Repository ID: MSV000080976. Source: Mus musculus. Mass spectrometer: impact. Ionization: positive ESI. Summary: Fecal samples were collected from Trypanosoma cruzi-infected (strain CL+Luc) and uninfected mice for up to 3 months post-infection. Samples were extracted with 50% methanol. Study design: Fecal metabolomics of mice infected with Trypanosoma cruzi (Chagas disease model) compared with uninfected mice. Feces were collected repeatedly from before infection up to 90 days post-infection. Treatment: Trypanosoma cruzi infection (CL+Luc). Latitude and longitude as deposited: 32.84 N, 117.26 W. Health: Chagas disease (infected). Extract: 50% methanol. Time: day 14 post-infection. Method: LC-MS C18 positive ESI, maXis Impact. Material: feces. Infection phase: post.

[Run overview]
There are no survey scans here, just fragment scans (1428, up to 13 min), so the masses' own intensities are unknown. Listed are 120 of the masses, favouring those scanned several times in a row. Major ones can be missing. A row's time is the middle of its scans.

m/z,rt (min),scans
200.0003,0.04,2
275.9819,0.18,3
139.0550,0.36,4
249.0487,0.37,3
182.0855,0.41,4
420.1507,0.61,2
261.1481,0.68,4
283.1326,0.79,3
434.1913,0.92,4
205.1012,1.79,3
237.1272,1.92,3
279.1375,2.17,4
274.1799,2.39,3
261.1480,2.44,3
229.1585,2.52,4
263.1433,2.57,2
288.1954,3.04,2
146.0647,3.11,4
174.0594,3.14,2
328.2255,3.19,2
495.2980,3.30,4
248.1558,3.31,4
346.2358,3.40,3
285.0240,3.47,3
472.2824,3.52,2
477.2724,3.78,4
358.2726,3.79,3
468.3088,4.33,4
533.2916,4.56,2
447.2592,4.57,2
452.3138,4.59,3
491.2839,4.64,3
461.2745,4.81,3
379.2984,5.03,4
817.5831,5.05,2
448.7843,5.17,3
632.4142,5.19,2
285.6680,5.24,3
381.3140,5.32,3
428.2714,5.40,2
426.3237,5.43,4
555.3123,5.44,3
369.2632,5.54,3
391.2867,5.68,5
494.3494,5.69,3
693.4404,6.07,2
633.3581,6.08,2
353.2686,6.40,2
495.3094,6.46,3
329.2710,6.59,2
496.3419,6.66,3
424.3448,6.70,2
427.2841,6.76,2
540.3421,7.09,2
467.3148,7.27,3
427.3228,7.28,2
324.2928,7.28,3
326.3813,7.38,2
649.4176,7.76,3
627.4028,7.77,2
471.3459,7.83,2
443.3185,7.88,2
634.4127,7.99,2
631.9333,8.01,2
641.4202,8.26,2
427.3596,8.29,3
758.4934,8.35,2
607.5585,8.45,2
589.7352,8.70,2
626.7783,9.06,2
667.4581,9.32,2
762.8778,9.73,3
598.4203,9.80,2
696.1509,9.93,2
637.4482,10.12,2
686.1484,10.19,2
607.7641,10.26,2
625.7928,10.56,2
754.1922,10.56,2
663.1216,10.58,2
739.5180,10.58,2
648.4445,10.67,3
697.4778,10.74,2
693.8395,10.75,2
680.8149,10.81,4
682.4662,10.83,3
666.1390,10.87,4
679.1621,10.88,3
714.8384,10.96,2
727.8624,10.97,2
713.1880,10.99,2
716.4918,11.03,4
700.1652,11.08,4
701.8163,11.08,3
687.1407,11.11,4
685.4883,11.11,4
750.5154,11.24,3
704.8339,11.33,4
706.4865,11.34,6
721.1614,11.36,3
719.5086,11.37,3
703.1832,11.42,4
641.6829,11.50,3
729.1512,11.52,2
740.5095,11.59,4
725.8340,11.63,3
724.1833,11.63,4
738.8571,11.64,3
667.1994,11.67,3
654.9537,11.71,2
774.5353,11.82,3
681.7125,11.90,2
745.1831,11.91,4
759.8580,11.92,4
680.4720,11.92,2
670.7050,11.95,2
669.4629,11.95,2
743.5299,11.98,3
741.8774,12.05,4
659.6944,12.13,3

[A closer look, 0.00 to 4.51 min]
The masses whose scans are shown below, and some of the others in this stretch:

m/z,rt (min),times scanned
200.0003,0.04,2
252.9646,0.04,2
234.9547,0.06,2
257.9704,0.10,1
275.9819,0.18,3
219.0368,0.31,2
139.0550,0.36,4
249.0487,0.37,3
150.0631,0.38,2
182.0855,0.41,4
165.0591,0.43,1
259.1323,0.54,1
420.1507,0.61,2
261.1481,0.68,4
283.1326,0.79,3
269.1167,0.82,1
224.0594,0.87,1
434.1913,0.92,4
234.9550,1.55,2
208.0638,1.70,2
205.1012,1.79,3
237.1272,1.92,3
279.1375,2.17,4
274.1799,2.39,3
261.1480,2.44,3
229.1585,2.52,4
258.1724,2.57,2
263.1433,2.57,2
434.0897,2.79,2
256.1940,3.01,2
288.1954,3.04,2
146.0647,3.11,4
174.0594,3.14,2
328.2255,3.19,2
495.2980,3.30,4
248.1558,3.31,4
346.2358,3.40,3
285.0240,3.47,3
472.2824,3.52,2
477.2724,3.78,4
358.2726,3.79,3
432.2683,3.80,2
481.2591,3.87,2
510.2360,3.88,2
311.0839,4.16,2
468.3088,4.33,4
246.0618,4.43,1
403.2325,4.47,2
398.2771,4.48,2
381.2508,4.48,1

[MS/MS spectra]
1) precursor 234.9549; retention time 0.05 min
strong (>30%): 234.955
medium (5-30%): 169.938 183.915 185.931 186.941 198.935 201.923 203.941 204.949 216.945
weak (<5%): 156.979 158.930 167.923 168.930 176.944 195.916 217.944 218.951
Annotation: Likely inorganic or metal-containing ion.

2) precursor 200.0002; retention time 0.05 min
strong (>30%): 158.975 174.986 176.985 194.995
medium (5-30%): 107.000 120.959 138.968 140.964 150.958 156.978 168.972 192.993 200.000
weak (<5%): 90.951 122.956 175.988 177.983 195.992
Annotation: Likely inorganic or metal-containing ion.

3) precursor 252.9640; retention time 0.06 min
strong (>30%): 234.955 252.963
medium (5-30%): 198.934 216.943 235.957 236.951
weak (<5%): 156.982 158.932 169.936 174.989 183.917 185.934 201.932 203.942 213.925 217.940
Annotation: Likely inorganic or metal-containing ion.

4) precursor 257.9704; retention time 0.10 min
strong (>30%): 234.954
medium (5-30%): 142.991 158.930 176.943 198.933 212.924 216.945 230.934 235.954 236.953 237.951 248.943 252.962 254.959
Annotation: Likely inorganic or metal-containing ion.

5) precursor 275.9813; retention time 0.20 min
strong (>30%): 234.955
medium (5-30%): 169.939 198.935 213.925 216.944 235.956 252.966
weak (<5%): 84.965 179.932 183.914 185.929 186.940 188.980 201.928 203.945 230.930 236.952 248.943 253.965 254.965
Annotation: Likely inorganic or metal-containing ion.

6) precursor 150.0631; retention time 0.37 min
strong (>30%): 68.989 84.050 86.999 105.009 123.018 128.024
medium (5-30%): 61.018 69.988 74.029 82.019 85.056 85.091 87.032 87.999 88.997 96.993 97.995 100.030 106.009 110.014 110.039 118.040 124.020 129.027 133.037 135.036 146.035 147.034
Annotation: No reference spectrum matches. Formula: undetermined. Neutral losses: NH3 to 133.037.

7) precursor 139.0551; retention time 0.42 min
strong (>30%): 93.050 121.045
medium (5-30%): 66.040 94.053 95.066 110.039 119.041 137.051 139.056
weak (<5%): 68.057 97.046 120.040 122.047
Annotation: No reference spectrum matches. Formula: undetermined. Neutral losses: H2O to 121.045, CO2 to 95.066, CH2O2 to 93.050.

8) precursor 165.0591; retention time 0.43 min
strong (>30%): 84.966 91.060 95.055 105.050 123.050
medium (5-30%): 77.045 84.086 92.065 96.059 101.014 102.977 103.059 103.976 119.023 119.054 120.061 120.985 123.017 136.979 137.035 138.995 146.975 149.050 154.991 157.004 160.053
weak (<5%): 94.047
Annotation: Likely inorganic or metal-containing ion. This scan alone may not settle the call.

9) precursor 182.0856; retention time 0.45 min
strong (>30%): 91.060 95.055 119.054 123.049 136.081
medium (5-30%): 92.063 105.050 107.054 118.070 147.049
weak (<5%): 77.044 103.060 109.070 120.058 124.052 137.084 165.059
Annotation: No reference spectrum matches. Formula: undetermined. Neutral losses: CH2O2 to 136.081, C2H5NO2 to 107.054.

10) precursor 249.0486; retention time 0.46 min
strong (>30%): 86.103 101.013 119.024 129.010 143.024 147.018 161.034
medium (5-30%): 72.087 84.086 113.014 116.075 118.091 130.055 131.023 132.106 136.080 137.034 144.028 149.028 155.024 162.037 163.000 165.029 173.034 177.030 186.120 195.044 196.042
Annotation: Probably not a sample metabolite as such: calcium adduct ion, CaC11H14N2Cl+.

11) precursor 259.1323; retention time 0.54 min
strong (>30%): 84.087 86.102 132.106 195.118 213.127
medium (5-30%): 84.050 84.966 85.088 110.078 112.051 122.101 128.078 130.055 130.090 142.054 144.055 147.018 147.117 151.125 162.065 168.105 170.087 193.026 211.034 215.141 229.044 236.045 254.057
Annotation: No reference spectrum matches. Formula: undetermined. Neutral losses: CH2O2 to 213.127. Small ions: 112.051 C4H6N3O+.

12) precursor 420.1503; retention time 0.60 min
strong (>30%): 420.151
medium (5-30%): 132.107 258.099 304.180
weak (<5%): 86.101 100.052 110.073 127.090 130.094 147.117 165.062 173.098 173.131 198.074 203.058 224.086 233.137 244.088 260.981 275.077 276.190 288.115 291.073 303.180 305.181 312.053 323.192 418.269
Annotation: Best ion formula, uncertain: C15H27NNaO11+. This scan alone may not settle the call.

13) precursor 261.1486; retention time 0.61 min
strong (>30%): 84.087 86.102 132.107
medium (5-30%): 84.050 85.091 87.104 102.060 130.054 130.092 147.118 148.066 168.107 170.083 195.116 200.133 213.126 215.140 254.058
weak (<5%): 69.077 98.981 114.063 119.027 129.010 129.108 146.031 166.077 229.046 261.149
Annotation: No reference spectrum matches. Formula: undetermined. Small ions: 147.118 C11H15+.

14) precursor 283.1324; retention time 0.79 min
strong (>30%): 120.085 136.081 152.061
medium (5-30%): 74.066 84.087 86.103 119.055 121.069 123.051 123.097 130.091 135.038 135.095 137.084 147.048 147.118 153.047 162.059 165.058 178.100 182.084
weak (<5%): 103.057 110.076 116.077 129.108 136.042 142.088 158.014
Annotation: Best ion formula, uncertain: C13H19N2O5+.

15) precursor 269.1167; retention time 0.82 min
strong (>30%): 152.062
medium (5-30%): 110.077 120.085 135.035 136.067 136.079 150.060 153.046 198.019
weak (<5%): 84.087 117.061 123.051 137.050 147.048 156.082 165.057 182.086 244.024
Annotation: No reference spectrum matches. Candidate ion formulas, none certain: C10H22O6P+ 0.11.

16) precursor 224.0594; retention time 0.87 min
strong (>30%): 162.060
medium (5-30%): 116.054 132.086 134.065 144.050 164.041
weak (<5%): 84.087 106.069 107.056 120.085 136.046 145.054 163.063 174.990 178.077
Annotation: Best ion formula, uncertain: C7H14NO5S+. Another ion of the same compound would help confirm this.
Peak assignments:
- 162.060 = C6H12NO2S+ (CH2O3 lost)
- 144.050 = C6H10NOS+ (CH4O4 lost)
- 134.065 = C5H12NOS+ (C2H2O4 lost)
- 116.054 = C5H10NS+ (C2H4O5 lost)
- 106.069 = C4H12NS+ (C3H2O5 lost)

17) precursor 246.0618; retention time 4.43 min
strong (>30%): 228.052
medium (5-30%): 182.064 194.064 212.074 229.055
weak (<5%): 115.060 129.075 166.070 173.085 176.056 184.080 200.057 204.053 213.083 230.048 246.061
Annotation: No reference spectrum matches. Candidate ion formulas, none certain: C9H12NO7+ 0.89. If right, neutral C9H11NO7, [M+H]+. Neutral losses: H2O to 228.052.

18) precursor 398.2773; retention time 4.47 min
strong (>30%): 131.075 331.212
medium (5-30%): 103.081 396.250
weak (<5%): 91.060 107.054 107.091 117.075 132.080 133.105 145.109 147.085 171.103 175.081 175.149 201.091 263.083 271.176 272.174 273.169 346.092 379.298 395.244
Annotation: Best ion formula, uncertain: C18H40NO8+. Another ion of the same compound would help confirm this.

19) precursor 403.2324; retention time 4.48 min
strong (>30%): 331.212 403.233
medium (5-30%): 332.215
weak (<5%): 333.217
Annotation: C18H36NaO8+; most likely C18H36O8 as [M+Na]+. No structure assigned.

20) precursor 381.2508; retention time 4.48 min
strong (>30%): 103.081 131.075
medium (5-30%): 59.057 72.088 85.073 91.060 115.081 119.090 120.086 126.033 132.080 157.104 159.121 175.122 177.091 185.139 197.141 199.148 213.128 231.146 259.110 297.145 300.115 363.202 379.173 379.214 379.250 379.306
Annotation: Comes out with scan 19, and together they fit one molecule, C18H36O8, as [M+Na]+ there and [M+H]+ here. So this ion is probably C18H37O8+.

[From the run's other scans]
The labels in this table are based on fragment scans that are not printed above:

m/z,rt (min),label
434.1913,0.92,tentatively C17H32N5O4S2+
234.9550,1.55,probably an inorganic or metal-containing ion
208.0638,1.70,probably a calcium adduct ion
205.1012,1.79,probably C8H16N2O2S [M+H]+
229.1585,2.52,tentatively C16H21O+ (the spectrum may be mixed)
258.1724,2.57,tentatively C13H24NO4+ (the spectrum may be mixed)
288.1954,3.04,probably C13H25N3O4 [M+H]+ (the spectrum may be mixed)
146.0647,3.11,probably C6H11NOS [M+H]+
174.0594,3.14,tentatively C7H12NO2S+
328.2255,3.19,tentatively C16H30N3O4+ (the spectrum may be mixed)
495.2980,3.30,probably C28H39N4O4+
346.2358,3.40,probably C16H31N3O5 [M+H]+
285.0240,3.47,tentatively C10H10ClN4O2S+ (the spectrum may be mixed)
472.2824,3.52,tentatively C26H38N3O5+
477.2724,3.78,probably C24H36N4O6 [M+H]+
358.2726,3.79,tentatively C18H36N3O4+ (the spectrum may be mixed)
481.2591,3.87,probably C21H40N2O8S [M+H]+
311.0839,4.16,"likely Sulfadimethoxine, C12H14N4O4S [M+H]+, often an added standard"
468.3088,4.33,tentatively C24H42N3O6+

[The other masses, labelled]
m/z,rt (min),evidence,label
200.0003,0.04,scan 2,probably an inorganic or metal-containing ion
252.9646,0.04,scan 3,probably an inorganic or metal-containing ion
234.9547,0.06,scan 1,probably an inorganic or metal-containing ion
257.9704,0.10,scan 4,probably an inorganic or metal-containing ion
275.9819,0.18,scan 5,probably an inorganic or metal-containing ion
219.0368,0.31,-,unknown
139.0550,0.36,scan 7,unknown
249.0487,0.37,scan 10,probably a calcium adduct ion
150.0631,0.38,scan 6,unknown
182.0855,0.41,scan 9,unknown
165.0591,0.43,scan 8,probably an inorganic or metal-containing ion
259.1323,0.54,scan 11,unknown
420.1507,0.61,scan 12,tentatively C15H27NNaO11+
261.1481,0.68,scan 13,unknown
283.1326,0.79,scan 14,tentatively C13H19N2O5+
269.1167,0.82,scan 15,unknown
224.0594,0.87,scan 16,tentatively C7H14NO5S+
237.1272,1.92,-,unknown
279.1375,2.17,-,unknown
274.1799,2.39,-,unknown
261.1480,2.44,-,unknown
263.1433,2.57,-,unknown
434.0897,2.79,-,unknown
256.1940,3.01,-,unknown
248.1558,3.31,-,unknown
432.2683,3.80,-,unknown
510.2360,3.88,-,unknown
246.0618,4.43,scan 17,unknown
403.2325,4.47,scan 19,probably C18H36O8 [M+Na]+
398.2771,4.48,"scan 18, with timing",probably [M+NH4]+ of the molecule that gives 403.2325 (C18H36O8)
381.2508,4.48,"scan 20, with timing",probably [M+H]+ of the molecule that gives 403.2325 (C18H36O8)

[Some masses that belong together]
- At 4.47 min, 3 masses probably come from one molecule, C18H36O8: 403.2325 [M+Na]+, 381.2508 [M+H]+ and 398.2771 [M+NH4]+.